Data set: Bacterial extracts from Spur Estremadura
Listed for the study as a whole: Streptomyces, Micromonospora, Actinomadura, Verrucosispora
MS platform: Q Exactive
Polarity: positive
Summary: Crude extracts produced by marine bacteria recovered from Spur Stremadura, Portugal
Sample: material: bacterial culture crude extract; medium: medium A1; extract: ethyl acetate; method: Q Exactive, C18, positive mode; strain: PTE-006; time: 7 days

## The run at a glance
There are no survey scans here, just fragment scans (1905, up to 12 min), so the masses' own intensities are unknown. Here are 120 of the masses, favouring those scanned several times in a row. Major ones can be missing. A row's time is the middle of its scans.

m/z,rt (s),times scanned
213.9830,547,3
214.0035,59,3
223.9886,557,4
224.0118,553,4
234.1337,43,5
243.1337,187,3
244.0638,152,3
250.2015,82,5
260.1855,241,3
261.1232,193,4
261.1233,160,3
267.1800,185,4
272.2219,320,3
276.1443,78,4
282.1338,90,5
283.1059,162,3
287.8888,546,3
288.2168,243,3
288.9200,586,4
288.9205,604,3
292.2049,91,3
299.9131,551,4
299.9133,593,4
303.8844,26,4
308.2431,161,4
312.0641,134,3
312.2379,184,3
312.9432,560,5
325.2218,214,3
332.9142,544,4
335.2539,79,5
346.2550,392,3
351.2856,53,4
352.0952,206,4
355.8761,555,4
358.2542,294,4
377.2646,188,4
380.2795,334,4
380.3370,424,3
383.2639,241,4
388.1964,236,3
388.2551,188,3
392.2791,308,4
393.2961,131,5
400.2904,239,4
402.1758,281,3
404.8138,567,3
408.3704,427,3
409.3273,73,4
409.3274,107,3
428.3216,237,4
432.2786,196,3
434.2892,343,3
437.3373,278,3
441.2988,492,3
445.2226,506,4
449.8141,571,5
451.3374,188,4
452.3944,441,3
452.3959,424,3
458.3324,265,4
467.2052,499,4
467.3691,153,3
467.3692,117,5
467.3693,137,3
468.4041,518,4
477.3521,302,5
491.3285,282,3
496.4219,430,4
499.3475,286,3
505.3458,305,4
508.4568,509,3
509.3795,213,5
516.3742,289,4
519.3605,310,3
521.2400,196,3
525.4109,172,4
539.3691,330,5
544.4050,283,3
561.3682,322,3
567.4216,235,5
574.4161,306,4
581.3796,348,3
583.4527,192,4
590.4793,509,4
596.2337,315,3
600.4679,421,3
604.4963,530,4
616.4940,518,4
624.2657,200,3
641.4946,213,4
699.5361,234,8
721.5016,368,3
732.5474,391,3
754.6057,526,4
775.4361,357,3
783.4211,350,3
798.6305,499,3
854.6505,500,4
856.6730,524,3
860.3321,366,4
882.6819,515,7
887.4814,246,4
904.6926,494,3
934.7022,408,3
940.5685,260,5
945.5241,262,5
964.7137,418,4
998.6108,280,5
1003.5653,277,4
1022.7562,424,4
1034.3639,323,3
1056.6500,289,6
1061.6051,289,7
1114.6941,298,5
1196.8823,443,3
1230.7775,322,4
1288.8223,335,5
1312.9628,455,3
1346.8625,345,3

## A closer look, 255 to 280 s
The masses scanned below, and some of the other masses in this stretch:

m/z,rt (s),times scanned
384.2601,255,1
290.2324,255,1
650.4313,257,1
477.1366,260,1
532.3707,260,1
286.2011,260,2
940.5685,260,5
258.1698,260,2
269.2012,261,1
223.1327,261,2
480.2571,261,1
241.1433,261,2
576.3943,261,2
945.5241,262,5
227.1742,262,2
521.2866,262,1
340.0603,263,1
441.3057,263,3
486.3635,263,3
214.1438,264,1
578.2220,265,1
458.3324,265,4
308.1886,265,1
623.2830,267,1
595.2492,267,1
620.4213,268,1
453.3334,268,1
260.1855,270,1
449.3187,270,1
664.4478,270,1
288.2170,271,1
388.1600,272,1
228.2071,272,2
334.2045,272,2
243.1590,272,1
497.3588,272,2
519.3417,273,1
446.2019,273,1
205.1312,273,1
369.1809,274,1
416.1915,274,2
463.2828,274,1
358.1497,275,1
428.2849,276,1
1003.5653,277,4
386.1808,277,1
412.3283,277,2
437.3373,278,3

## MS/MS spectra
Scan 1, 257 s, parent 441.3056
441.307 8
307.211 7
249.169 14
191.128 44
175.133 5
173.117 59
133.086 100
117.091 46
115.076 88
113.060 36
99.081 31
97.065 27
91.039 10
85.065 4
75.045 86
Likely formula C21H44O9 ([M+H]+, ion C21H45O9+). Class: Organooxygen compounds.

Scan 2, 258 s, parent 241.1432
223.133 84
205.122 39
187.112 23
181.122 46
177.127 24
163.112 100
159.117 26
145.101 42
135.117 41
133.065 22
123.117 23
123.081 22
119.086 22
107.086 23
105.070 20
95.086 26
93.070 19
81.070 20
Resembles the [M+H]+ spectrum of 12-hydroxyjasmonic acid (O=C(O)CC1CCC(=O)C1CC=CCCO, m/z 227.1278); the precursor differs by +CH2. Likely C13H20O4, observed as [M+H]+. The scaffold is a hypothesis.

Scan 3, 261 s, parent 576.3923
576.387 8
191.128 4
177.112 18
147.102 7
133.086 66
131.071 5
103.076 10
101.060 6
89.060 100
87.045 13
Likely formula C26H54O12 ([M+NH4]+, ion C26H58NO12+).
Ranked candidates for C26H54O12 [M+NH4]+:
COCCOCCOCCOCCOCCOCCOCCOCCOCCOCCOCCOC(C)C 21%
CCCOCCOCCOCCOCCOCCOCCOCCOCCOCCOCCOCCOC 9%
CCCOCCOCCOCCOCC(COCCOCCOCCOC)OCCOCCOCCOC 4%
other 66%

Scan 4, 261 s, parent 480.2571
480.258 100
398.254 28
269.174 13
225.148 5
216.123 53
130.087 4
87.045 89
Ion formula probably C23H39NNaO8+. Another ion of the same compound would help confirm this.

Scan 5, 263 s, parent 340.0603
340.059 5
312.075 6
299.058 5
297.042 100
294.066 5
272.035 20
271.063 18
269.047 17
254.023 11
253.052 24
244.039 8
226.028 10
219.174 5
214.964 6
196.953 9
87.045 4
Reads as iron adduct ion (FeC14H20O6+).

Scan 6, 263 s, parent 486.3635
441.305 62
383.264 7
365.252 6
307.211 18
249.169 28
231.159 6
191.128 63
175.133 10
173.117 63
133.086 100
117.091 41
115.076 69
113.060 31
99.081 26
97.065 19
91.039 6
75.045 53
Precursor loses C2H7N to 441.305. Ion formula probably C23H52NO9+.

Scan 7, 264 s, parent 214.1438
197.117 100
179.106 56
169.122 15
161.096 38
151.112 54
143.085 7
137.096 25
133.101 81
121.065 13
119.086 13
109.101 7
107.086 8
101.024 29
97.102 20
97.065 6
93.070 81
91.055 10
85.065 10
Ion formula C11H20NO3+; adduct and structure open.

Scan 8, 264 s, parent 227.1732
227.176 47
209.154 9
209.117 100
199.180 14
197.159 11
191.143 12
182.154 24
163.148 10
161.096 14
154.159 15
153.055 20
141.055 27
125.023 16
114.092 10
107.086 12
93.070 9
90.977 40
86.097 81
Likely formula C12H22N2O2 ([M+H]+, ion C12H23N2O2+).

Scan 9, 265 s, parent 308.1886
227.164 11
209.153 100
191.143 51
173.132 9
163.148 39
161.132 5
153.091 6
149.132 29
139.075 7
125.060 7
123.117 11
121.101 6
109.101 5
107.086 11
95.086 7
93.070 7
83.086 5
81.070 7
Fragments with one fitting formula: 173.132 C13H17+, 163.148 C12H19+, 149.132 C11H17+, 123.117 C9H15+, 107.086 C8H11+. Ranked ion formulas (unconfirmed): C14H30NO4S+ 0.85. The first would be C14H29NO4S as [M+H]+. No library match.

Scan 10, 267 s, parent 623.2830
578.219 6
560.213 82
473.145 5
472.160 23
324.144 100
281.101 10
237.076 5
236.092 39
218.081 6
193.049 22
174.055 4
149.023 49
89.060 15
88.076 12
Fragments with one fitting formula: 89.060 C4H9O2+, 88.076 C4H10NO+. No formula scored well. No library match.

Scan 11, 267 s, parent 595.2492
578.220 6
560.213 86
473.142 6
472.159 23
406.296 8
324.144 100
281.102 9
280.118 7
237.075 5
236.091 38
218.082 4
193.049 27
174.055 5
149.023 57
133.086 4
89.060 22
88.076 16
Ion formula C28H39N2O12+; adduct and structure open. Another ion of the same compound would help confirm this.

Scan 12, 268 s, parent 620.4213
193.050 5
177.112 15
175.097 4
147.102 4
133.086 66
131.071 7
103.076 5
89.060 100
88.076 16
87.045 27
Likely formula C28H58O13 ([M+NH4]+, ion C28H62NO13+).

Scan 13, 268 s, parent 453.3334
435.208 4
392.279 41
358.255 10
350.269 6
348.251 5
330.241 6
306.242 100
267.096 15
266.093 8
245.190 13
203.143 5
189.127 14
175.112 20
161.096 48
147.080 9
Ranked ion formulas (unconfirmed): C25H45N2O5+ 0.15. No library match.

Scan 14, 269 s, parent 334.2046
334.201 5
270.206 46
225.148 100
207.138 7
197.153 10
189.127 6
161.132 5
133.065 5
Ranked ion formulas (unconfirmed): C16H32NO4S+ 0.84. The first would be C16H31NO4S as [M+H]+. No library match.

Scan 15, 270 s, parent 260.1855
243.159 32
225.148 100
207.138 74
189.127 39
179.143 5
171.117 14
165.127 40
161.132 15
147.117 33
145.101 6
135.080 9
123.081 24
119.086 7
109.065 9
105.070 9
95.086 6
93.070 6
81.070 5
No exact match. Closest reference: FA 13:1;O3 ([M+NH4]+ 278.1962), shifted by -18.0106 (-H2O). That gives C13H26NO4+. Treat the relationship as a lead only.

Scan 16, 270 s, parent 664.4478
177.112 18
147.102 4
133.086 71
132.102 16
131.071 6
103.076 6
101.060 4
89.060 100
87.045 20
Likely formula C30H62O14 ([M+NH4]+, ion C30H66NO14+). Class: Organooxygen compounds.

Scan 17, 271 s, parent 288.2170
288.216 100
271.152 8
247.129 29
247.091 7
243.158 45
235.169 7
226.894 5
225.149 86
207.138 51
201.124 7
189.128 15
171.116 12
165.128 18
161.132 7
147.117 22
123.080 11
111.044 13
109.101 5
Likely formula C15H26O4 ([M+NH4]+, ion C15H30NO4+).
Ranked candidates for C15H26O4 [M+NH4]+:
ethyl 9-[(2R)-5-oxooxolan-2-yl]nonanoate, CCOC(=O)CCCCCCCCC1CCC(=O)O1 26%
other 74%

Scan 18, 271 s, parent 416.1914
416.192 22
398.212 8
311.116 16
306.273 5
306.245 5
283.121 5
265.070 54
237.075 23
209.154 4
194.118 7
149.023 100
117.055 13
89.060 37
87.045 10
Fragments with one fitting formula: 117.055 C5H9O3+, 89.060 C4H9O2+, 87.045 C4H7O2+. Ranked ion formulas (unconfirmed): C19H30NO9+ 0.51. The first would be C19H26O9 as [M+NH4]+. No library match.

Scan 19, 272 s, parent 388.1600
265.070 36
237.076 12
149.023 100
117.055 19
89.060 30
Likely formula C17H22O9 ([M+NH4]+, ion C17H26NO9+). Class: Benzene and substituted derivatives.

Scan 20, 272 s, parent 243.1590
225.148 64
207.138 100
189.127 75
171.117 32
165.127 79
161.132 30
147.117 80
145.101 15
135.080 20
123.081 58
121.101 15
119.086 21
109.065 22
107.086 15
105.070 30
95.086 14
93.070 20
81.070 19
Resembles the [M+H]+ spectrum of FA 13:1;O3 (m/z 261.1697); the precursor differs by -H2O. Ion formula C13H23O4+. Likely change: water lost: an anhydro form, or an in-source dehydration ion of the same compound. The formula is firmer than the structure.

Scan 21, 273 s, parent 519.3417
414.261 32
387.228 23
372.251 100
Ion formula probably C27H48N2NaO6+. Another ion of the same compound would help confirm this.

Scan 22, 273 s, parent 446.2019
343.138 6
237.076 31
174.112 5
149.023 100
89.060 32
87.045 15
C20H32NO10+ fits the precursor's mass; [M+NH4]+ of C20H28O10. Structure not assigned.

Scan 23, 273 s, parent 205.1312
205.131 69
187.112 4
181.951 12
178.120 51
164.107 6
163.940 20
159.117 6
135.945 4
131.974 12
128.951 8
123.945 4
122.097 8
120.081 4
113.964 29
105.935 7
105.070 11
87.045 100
Reads as inorganic or metal-containing ion. A better scan would help confirm this.

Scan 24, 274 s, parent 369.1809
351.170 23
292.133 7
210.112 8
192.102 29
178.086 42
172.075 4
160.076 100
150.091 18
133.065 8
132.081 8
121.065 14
Likely formula C21H24N2O4 ([M+H]+, ion C21H25N2O4+).

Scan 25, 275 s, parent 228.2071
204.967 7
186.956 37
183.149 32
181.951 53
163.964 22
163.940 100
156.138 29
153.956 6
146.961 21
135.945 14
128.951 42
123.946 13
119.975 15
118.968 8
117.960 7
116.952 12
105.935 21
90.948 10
Reads as inorganic or metal-containing ion. A better scan would help confirm this.

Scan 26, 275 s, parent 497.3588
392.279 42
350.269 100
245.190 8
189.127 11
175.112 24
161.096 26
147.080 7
Likely formula C27H48N2O6 ([M+H]+, ion C27H49N2O6+).
Ranked candidates for C27H48N2O6 [M+H]+:
CCCCCCCCCc1cc(CN(CCO)CCO)c(O)c(CN(CCO)CCOC(C)=O)c1 (in silico) 19%
other 81%

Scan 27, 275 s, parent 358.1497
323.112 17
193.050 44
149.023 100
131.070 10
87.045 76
Likely formula C16H20O8 ([M+NH4]+, ion C16H24NO8+).
Ranked candidates for C16H20O8 [M+NH4]+:
CC(=O)OCCOCCOC(=O)c1ccccc1C(=O)OCCO (in silico) 13%
other 87%

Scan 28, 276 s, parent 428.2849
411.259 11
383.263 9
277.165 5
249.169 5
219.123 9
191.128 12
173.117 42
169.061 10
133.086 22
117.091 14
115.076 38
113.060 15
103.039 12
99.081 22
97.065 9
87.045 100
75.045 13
Precursor loses NH3 to 411.259. Fragments with one fitting formula: 173.117 C9H17O3+, 133.086 C6H13O3+, 115.076 C6H11O2+, 99.081 C6H11O+, 87.045 C4H7O2+. Ranked ion formulas (unconfirmed): C19H42NO9+ 0.86. The first would be C19H38O9 as [M+NH4]+. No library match.

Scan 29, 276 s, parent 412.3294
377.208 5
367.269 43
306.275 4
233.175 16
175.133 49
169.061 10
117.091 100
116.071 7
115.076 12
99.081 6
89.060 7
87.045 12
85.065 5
Fragments with one fitting formula: 169.061 C7H9N2O3+, 117.091 C6H13O2+, 116.071 C5H10NO2+, 115.076 C6H11O2+, 87.045 C4H7O2+. No formula scored well. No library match.

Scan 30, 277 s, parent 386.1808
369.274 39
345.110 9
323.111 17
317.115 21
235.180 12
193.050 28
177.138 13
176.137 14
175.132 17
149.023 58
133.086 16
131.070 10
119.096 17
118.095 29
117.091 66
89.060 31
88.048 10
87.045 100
Likely formula C18H24O8 ([M+NH4]+, ion C18H28NO8+).

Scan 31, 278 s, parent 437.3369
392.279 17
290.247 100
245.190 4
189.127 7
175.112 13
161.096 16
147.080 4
Level 4: C25H44N2O4 | [M+H]+.

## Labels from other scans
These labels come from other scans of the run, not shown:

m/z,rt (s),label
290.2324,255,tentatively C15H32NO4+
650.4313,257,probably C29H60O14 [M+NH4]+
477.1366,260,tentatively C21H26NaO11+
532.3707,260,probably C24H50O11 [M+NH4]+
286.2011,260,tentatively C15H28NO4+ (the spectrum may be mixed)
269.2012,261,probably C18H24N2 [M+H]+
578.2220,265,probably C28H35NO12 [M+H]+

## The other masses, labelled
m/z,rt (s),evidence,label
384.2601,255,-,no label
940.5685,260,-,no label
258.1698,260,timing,probably [M+NH4]+ of the molecule that gives 241.1433 (C13H20O4)
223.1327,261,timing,probably [M+H-H2O]+ of the molecule that gives 241.1433 (C13H20O4)
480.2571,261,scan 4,tentatively C23H39NNaO8+
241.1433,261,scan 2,probably C13H20O4 [M+H]+
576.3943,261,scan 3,probably C26H54O12 [M+NH4]+
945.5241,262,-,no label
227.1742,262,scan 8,probably C12H22N2O2 [M+H]+
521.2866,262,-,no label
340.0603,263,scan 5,probably an iron adduct ion
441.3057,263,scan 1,probably C21H44O9 [M+H]+
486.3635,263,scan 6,tentatively C23H52NO9+
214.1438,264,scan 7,C11H20NO3+
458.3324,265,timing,probably [M+NH4]+ of the molecule that gives 441.3057 (C21H44O9)
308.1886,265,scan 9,no label
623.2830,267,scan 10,no label
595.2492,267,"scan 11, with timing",probably [M+NH4]+ of the molecule that gives 578.2220 (C28H35NO12)
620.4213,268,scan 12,probably C28H58O13 [M+NH4]+
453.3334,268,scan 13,no label
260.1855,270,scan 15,C13H26NO4+
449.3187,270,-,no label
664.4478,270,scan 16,probably C30H62O14 [M+NH4]+
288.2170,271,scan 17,probably C15H26O4 [M+NH4]+
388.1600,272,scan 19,probably C17H22O9 [M+NH4]+
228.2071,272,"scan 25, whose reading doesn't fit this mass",no label
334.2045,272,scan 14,no label
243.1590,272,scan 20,C13H23O4+
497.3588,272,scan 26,probably C27H48N2O6 [M+H]+
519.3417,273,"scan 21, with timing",probably [M+Na]+ of the molecule that gives 497.3588 (C27H48N2O6)
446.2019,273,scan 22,probably C20H28O10 [M+NH4]+
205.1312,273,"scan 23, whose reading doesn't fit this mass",no label
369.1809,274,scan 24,probably C21H24N2O4 [M+H]+
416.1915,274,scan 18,no label
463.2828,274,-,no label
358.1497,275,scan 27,probably C16H20O8 [M+NH4]+
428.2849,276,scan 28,no label
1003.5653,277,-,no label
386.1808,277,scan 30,probably C18H24O8 [M+NH4]+
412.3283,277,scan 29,no label
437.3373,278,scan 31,probably C25H44N2O4 [M+H]+

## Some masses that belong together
- At 261 s, 3 masses probably come from one molecule, C13H20O4: 241.1433 [M+H]+, 258.1698 [M+NH4]+ and 223.1327 [M+H-H2O]+.
- At 263 s, 2 masses probably come from one molecule, C21H44O9: 441.3057 [M+H]+ and 458.3324 [M+NH4]+.
- At 265 s, 2 masses probably come from one molecule, C28H35NO12: 578.2220 [M+H]+ and 595.2492 [M+NH4]+.
- At 272 s, 2 masses probably come from one molecule, C27H48N2O6: 497.3588 [M+H]+ and 519.3417 [M+Na]+.